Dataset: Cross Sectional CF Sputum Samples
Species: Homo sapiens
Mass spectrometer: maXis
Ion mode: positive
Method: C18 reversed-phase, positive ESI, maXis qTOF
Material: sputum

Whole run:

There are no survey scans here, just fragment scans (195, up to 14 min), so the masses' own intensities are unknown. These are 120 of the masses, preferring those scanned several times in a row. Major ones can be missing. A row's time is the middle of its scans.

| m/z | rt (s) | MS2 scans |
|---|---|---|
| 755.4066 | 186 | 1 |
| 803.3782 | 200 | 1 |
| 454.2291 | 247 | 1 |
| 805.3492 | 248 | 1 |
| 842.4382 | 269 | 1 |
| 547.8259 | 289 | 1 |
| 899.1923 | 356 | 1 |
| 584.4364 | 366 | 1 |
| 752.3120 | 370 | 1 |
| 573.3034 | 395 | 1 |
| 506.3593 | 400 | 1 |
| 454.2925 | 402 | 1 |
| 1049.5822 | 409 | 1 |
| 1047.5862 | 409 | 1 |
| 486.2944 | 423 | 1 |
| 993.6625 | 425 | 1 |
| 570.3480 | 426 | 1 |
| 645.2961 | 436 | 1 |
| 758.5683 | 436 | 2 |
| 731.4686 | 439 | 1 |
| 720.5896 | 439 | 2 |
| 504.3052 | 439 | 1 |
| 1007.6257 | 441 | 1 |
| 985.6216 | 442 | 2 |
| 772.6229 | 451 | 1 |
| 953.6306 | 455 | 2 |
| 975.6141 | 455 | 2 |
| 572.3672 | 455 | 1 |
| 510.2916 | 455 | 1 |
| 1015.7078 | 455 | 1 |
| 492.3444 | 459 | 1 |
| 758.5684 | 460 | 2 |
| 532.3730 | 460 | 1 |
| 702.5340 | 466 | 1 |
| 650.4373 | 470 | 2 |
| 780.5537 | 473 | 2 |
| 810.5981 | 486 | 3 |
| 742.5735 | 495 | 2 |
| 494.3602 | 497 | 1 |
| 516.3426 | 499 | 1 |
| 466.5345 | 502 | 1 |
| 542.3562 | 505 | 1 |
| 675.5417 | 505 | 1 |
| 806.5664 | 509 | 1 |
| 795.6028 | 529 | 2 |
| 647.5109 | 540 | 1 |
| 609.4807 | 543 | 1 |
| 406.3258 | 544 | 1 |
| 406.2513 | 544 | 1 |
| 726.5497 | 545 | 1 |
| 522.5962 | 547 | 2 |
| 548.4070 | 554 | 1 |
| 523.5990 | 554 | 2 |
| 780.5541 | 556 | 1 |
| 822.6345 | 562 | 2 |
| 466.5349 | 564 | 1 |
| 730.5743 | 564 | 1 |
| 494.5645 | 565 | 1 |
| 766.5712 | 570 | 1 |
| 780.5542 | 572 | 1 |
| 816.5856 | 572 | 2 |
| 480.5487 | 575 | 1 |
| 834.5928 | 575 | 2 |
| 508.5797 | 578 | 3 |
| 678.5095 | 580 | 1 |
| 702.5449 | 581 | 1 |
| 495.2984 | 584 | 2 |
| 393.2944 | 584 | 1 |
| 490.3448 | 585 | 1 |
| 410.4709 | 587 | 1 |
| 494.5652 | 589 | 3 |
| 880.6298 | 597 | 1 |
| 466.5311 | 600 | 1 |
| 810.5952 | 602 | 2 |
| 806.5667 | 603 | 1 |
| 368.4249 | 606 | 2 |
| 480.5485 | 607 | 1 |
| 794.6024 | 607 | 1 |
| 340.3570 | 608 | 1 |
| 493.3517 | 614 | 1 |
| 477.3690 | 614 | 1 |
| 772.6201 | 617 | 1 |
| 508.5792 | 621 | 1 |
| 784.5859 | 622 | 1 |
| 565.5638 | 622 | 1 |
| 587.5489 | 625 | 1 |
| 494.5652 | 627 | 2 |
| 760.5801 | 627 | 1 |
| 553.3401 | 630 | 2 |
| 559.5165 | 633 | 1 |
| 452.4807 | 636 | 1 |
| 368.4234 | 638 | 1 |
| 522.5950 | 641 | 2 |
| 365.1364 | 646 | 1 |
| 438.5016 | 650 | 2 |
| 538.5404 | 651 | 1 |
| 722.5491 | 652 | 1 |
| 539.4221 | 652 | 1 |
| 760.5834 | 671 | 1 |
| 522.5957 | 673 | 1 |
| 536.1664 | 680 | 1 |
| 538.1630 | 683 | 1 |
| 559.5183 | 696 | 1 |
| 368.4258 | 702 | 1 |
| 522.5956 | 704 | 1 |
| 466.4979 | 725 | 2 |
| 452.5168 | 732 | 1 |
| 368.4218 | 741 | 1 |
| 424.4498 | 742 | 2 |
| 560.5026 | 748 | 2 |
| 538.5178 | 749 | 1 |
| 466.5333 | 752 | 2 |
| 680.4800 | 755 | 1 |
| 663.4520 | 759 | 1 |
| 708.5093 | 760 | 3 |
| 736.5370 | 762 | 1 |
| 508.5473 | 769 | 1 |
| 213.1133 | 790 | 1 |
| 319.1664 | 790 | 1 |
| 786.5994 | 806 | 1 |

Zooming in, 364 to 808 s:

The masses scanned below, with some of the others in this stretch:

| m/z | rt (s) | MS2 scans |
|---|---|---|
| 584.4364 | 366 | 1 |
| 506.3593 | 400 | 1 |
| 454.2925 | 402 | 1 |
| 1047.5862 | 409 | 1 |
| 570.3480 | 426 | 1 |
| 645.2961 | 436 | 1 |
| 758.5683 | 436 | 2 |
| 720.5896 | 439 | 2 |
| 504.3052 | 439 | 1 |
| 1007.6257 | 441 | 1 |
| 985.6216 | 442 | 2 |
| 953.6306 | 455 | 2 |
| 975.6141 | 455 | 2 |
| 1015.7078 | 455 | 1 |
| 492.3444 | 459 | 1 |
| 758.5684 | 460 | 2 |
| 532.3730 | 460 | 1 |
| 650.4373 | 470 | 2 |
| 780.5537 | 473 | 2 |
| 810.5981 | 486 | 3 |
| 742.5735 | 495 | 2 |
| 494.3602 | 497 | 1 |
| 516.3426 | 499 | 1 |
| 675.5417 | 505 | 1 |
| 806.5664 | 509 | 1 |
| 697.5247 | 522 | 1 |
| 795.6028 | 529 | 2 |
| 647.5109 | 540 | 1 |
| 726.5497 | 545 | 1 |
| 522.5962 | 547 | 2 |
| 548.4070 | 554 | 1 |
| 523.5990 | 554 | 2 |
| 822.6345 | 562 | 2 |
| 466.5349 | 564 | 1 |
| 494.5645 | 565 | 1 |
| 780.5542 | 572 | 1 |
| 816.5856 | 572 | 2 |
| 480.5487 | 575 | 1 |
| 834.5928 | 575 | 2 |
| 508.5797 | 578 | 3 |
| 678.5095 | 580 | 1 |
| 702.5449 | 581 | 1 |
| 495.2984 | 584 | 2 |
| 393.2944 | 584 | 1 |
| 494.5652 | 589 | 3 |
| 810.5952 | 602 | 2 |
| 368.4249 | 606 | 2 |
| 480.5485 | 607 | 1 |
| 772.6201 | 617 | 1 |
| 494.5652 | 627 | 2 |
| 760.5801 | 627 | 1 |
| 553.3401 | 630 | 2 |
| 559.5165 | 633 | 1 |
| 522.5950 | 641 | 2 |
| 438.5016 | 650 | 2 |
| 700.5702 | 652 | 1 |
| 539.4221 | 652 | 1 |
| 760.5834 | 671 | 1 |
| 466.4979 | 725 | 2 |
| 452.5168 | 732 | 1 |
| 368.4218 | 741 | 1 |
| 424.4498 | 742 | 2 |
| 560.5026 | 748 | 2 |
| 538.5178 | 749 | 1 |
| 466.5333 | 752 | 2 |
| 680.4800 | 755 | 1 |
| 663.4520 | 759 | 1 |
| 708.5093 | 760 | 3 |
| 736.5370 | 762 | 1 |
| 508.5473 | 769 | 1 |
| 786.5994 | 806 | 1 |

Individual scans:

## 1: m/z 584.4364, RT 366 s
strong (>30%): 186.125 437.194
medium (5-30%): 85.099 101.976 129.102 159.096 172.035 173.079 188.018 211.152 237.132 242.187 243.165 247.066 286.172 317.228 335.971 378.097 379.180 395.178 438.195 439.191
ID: No confident match or formula.

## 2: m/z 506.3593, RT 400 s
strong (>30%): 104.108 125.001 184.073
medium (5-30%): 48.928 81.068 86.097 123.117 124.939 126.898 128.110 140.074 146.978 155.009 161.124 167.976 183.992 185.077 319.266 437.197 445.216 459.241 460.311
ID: Composition C26H53NO6P+; not identified further. Class: Glycerophospholipids.
Annotated peaks:
  125.001 = C2H6O4P+
  123.117 = C9H15+
  104.108 = C5H14NO+
  86.097 = C5H12N+

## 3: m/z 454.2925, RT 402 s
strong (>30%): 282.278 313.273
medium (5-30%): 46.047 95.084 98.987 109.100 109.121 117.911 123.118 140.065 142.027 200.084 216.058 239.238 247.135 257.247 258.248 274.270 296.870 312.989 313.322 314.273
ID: [M+H]+ of LPE 16:0, C21H44NO7P (rule-based lipid annotation).
Annotated peaks:
  313.273 = C19H37O3+ loss of C2H8NO4P
  282.278 = C18H36NO+ loss of C3H9O6P
  257.247 = C16H33O2+ loss of C5H12NO5P
  239.238 = C16H31O+
  142.027 = C2H9NO4P+

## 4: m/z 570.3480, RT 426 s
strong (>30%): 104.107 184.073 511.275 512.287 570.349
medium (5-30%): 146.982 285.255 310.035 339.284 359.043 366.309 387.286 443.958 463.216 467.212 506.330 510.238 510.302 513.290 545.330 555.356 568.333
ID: Tentative composition C28H54NNaO7P+. A better scan would help confirm this.

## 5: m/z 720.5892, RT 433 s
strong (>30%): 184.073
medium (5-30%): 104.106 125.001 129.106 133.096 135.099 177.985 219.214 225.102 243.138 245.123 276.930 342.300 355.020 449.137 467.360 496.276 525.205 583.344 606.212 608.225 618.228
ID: ether phosphatidylcholine; PC O-32:0; C40H82NO7P; [M+H]+.
Annotated peaks:
  342.300 = C20H40NO3+
  243.138 = C16H19O2+
  104.106 = C5H14NO+

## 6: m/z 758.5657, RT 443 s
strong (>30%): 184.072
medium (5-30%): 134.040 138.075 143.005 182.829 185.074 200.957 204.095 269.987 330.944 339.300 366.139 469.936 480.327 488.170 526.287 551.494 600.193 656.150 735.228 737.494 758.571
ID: Lipid: PC 34:2 (C42H80NO8P, [M+H]+).

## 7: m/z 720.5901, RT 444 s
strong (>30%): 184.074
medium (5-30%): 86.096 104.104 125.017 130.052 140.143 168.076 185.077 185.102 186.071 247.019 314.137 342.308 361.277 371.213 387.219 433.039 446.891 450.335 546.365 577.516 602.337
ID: [M+H]+ of PC O-32:0, C40H82NO7P (rule-based lipid annotation).
Annotated peaks:
  577.516 = C37H69O4+
  450.335 = C23H49NO5P+
  140.143 = C9H18N+
  86.096 = C5H12N+

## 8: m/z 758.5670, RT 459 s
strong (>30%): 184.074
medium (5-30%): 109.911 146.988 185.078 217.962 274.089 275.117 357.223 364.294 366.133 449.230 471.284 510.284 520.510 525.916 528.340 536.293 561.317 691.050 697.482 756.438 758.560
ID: phosphatidylcholine; PC 34:2; C42H80NO8P; [M+H]+.
Annotated peaks:
  520.510 = C34H66NO2+
  449.230 = C21H38O8P+
  357.223 = C26H29O+

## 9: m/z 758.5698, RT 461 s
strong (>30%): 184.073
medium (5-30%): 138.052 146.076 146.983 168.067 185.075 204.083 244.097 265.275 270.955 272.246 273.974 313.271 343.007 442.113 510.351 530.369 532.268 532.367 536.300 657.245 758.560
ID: [M+H]+ of PC 34:2, C42H80NO8P.
Annotated peaks:
  758.560 = C42H81NO8P+ precursor
  244.097 = C14H14NO3+

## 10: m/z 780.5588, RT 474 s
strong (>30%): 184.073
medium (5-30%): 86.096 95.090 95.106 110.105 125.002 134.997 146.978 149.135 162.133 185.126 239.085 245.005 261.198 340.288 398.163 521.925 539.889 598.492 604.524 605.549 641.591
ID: Likely the lipid PC 36:5 (C44H78NO8P, [M+H]+). A better scan would help confirm this.
Annotated peaks:
  605.549 = C39H73O4+ loss of C5H6NO4P
  598.492 = C35H69NO4P+ loss of C9H10O4
  239.085 = C19H11+
  86.096 = C5H12N+

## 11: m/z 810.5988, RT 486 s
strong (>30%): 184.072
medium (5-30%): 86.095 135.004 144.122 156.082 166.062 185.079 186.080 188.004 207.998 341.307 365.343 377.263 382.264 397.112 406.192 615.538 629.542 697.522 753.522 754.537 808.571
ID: phosphatidylcholine; PC 38:4; C46H84NO8P; [M+H]+.
Annotated peaks:
  754.537 = C42H77NO8P+ loss of C4H8
  365.343 = C24H45O2+
  166.062 = C5H13NO3P+

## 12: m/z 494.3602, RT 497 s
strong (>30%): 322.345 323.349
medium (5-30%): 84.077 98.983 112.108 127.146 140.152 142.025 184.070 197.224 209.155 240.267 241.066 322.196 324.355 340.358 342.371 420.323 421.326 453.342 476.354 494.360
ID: Tentatively the lipid LPE O-20:1 (C25H52NO6P, [M+H]+).
Annotated peaks:
  494.360 = C25H53NO6P+ precursor
  420.323 = C22H47NO4P+ loss of C3H6O2
  342.371 = C22H48NO+ loss of C3H5O5P
  340.358 = C22H46NO+ loss of C3H7O5P
  322.345 = C22H44N+ loss of C3H9O6P
  240.267 = C16H34N+
  209.155 = C13H21O2+

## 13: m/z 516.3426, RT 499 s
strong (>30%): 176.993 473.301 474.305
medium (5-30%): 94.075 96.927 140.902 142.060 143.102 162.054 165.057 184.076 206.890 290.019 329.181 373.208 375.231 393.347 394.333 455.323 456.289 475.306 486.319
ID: Appears at about the same time as scan 12, and the two masses fit one molecule, C25H52NO6P, as [M+H]+ there and [M+Na]+ here. Tentatively the lipid LPE O-20:1 (C25H52NO6P, [M+Na]+).
Annotated peaks:
  473.301 = C23H47NaO6P+ loss of C2H5N
  394.333 = C24H44NO3+
  393.347 = C22H50O3P+ loss of C3H2NNaO3
  375.231 = C19H36O5P+
  176.993 = C3H7NaO5P+
  162.054 = C9H8NO2+

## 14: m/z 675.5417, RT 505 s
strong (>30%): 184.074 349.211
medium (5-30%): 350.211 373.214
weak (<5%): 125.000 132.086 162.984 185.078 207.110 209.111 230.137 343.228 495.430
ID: Level 3: SM 32:1;O2 | C37H75N2O6P | [M+H]+.
Annotated peaks:
  125.000 = C2H6O4P+

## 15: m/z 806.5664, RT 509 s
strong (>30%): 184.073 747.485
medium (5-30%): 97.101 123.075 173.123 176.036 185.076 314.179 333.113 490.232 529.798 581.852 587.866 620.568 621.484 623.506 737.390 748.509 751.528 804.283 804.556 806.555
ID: PC 38:6, C46H80NO8P, [M+H]+; phosphatidylcholine by its class-specific fragments.
Annotated peaks:
  751.528 = C43H76O8P+ loss of C3H5N
  748.509 = C43H73O8P+•
  333.113 = C21H17O4+
  97.101 = C7H13+

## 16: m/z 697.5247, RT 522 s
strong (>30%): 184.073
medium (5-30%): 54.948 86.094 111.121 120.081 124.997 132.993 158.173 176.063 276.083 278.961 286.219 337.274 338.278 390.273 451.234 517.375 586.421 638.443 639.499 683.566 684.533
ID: Tentative composition C39H74N2O6P+.

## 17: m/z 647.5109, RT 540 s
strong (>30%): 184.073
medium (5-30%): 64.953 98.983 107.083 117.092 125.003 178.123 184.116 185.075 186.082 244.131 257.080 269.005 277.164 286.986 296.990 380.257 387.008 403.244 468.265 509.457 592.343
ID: SM 30:1;O2, C35H71N2O6P, [M+H]+; sphingomyelin by its class-specific fragments.
Annotated peaks:
  380.257 = C18H39NO5P+
  244.131 = C8H23NO5P+
  178.123 = C11H16NO+
  117.092 = C6H13O2+
  107.083 = C3H11N2O2+

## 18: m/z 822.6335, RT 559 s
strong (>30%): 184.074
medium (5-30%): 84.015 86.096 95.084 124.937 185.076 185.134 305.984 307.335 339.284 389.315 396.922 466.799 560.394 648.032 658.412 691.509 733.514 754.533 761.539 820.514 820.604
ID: Level 3: PC O-40:5 | C48H88NO7P | [M+H]+.
Annotated peaks:
  691.509 = C41H72O6P+ loss of C7H17NO
  307.335 = C22H43+
  86.096 = C5H12N+

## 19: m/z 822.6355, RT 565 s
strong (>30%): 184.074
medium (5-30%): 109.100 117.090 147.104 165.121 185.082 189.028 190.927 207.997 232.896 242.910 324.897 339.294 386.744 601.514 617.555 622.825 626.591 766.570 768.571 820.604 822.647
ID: Level 3: PC O-40:5 | C48H88NO7P | [M+H]+.
Annotated peaks:
  766.570 = C44H81NO7P+ loss of C4H8
  185.082 = C9H13O4+
  117.090 = C6H13O2+
  109.100 = C8H13+

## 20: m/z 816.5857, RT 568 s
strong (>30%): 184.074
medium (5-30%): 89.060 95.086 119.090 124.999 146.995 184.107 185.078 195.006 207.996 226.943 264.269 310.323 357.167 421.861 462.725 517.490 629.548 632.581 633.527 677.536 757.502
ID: Lipid: PC O-40:8 (C48H82NO7P, [M+H]+).
Annotated peaks:
  629.548 = C41H73O4+ loss of C7H10NO3P
  264.269 = C18H34N+
  195.006 = C5H8O6P+
  124.999 = C2H6O4P+
  95.086 = C7H11+

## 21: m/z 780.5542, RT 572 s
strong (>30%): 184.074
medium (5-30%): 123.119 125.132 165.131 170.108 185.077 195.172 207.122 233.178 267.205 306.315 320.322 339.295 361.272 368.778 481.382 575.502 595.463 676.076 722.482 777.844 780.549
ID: Fragments are those of a phosphatidylcholine. Mass fits PC 36:5, C44H78NO8P, as [M+H]+.
Annotated peaks:
  780.549 = C44H79NO8P+ precursor
  595.463 = C38H61NO4+•
  575.502 = C37H67O4+
  481.382 = C29H54O3P+
  361.272 = C23H37O3+
  306.315 = C21H40N+
  207.122 = C9H19O5+
  125.132 = C9H17+

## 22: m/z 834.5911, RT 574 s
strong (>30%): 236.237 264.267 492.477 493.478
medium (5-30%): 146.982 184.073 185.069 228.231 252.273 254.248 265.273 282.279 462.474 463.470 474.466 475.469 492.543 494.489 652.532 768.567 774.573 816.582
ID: Ion C44H84NO13+, likely [M+H]+ of C44H83NO13; structure open. Class: Sphingolipids.
Annotated peaks:
  816.582 = C44H82NO12+ loss of H2O
  774.573 = C42H80NO11+ loss of C2H4O2
  768.567 = C43H78NO10+
  492.477 = C32H62NO2+
  474.466 = C32H60NO+
  282.279 = C18H36NO+
  264.267 = C18H34N+
  254.248 = C16H32NO+
  236.237 = C16H30N+
  228.231 = C14H30NO+

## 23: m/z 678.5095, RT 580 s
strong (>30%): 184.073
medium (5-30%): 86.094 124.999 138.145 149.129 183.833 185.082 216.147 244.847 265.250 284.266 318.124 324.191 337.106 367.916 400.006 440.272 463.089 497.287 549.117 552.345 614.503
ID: Lipid: PC 28:0 (C36H72NO8P, [M+H]+).
Annotated peaks:
  324.191 = C14H31NO5P+
  185.082 = C9H13O4+
  124.999 = C2H6O4P+

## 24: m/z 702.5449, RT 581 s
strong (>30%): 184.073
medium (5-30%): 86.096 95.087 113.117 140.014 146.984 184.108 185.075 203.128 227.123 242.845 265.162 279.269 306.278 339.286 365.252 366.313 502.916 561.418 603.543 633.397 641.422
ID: Tentative composition C39H77NO7P+.
Annotated peaks:
  306.278 = C20H36NO+
  279.269 = C19H35O+
  203.128 = C10H19O4+
  184.108 = C6H19NO3P+
  146.984 = C4H4O4P+
  86.096 = C5H12N+

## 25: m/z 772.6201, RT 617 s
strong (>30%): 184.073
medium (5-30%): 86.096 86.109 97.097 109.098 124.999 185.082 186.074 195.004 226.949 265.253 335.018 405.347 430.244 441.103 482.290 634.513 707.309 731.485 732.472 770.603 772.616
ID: Level 3: PC O-36:2 | C44H86NO7P | [M+H]+.
Annotated peaks:
  772.616 = C44H87NO7P+ precursor
  634.513 = C35H73NO6P+ loss of C9H14O
  405.347 = C23H50O3P+
  265.253 = C18H33O+
  195.004 = C5H8O6P+
  185.082 = C9H13O4+
  124.999 = C2H6O4P+
  86.096 = C5H12N+

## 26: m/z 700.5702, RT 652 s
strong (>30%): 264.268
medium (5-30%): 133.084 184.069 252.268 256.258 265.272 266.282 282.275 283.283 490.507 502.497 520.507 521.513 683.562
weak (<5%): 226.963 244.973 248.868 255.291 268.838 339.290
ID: Lipid: HexCer 18:1;O2/16:0 (C40H77NO8, [M+H]+).
Annotated peaks:
  520.507 = C34H66NO2+ loss of C6H12O6
  502.497 = C34H64NO+ loss of C6H14O7
  339.290 = C21H39O3+
  266.282 = C18H36N+
  264.268 = C18H34N+
  252.268 = C17H34N+

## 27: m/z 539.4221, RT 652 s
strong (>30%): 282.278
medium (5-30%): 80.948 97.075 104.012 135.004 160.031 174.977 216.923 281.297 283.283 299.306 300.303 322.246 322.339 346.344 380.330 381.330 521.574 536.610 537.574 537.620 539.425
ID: By mass alone: 97.075 C5H9N2+.

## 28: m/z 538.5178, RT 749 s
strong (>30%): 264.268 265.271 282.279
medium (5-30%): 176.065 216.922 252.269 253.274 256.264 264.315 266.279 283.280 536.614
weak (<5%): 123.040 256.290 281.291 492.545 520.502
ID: Lipid: Cer 18:1;O2/16:0 (C34H67NO3, [M+H]+). Double-bond positions are not determined.
Annotated peaks:
  282.279 = C18H36NO+
  264.268 = C18H34N+
  256.264 = C16H34NO+
  252.269 = C17H34N+

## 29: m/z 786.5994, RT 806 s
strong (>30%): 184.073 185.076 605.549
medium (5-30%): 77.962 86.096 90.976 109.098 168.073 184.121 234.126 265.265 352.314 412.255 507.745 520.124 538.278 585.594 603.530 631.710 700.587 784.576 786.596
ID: phosphatidylcholine; PC 36:2; C44H84NO8P; [M+H]+. Sum composition; the individual chains are not resolved.
Annotated peaks:
  786.596 = C44H85NO8P+ precursor
  700.587 = C44H78NO5+
  605.549 = C39H73O4+ loss of C5H12NO4P
  585.594 = C41H77O+
  234.126 = C10H21NO3P+
  86.096 = C5H12N+

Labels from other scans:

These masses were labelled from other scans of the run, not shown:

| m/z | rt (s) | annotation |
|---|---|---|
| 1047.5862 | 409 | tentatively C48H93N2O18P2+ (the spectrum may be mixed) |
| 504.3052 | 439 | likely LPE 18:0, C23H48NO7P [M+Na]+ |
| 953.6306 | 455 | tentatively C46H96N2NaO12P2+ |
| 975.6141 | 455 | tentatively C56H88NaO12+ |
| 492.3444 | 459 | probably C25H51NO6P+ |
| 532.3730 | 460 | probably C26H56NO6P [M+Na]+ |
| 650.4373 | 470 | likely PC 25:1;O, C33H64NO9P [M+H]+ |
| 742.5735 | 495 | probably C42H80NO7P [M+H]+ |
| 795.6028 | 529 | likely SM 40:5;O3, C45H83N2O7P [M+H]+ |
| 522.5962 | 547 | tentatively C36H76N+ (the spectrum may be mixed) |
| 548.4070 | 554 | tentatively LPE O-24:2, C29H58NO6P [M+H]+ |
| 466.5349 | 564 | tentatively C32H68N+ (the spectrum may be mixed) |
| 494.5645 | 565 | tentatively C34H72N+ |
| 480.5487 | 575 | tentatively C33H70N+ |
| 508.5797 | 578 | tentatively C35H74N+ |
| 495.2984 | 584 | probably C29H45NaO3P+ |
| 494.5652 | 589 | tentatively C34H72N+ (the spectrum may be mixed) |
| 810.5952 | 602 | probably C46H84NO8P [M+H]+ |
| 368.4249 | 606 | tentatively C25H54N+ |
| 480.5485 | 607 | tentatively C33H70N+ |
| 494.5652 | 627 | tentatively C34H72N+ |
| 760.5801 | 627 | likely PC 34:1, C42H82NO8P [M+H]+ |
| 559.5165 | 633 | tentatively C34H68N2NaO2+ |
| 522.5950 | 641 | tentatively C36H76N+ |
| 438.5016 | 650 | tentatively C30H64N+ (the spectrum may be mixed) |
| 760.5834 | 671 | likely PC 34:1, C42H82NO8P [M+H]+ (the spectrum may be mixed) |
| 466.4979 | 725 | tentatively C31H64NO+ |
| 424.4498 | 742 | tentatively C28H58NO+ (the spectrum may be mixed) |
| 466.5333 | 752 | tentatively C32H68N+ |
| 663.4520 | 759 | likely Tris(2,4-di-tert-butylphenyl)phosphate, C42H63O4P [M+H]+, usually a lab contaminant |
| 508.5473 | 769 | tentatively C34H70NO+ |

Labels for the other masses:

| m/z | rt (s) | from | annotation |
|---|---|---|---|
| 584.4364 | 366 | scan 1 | unassigned |
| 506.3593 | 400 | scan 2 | C26H53NO6P+ |
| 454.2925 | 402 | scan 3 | LPE 16:0, C21H44NO7P [M+H]+ |
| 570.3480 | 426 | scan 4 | tentatively C28H54NNaO7P+ |
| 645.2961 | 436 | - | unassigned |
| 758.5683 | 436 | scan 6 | PC 34:2, C42H80NO8P [M+H]+ |
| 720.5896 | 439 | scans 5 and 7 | PC O-32:0, C40H82NO7P [M+H]+ |
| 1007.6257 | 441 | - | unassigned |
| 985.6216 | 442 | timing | probably [2M+Na]+ of the molecule that gives 504.3052 (likely LPE 18:0) |
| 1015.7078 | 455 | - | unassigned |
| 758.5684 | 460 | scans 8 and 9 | PC 34:2, C42H80NO8P [M+H]+ |
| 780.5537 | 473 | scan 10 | likely PC 36:5, C44H78NO8P [M+H]+ |
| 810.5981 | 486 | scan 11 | PC 38:4, C46H84NO8P [M+H]+ |
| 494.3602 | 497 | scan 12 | tentatively LPE O-20:1, C25H52NO6P [M+H]+ |
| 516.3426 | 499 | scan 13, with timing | probably [M+Na]+ of the molecule that gives 494.3602 (tentatively LPE O-20:1) |
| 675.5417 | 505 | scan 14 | SM 32:1;O2, C37H75N2O6P [M+H]+ |
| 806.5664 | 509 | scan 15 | PC 38:6, C46H80NO8P [M+H]+ |
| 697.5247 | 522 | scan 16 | tentatively C39H74N2O6P+ |
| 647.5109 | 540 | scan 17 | SM 30:1;O2, C35H71N2O6P [M+H]+ |
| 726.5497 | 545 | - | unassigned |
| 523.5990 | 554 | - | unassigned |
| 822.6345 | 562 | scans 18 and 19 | PC O-40:5, C48H88NO7P [M+H]+ |
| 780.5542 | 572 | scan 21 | PC 36:5, C44H78NO8P [M+H]+ |
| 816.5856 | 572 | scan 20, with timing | PC O-40:8, C48H82NO7P [M+H]+, though it may just be [M+H-H2O]+ of the molecule that gives 834.5928 (C44H83NO13) |
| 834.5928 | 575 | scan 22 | probably C44H83NO13 [M+H]+ |
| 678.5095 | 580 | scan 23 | PC 28:0, C36H72NO8P [M+H]+ |
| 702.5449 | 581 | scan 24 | tentatively C39H77NO7P+ |
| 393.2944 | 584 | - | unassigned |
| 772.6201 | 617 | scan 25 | PC O-36:2, C44H86NO7P [M+H]+ |
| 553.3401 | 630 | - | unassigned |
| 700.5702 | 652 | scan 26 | HexCer 18:1;O2/16:0, C40H77NO8 [M+H]+ |
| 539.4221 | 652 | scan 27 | unassigned |
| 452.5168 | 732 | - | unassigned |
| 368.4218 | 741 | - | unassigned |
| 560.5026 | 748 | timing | probably [M+Na]+ of the molecule that gives 538.5178 (Cer 18:1;O2/16:0) |
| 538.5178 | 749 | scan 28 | Cer 18:1;O2/16:0, C34H67NO3 [M+H]+ |
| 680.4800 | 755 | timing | probably [M+NH4]+ of the molecule that gives 663.4520 (likely Tris(2,4-di-tert-butylphenyl)phosphate), usually a lab contaminant |
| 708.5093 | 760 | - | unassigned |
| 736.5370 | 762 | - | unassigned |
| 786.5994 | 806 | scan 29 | PC 36:2, C44H84NO8P [M+H]+ |

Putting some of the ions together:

- At 439 s, 2 masses probably come from one molecule, likely LPE 18:0 (C23H48NO7P): 504.3052 [M+Na]+ and 985.6216 [2M+Na]+.
- At 497 s, 2 masses probably come from one molecule, tentatively LPE O-20:1 (C25H52NO6P): 494.3602 [M+H]+ and 516.3426 [M+Na]+.
- At 749 s, 2 masses probably come from one molecule, Cer 18:1;O2/16:0 (C34H67NO3): 538.5178 [M+H]+ and 560.5026 [M+Na]+.
- At 759 s, 2 masses probably come from one molecule, likely Tris(2,4-di-tert-butylphenyl)phosphate (C42H63O4P), usually a lab contaminant: 663.4520 [M+H]+ and 680.4800 [M+NH4]+.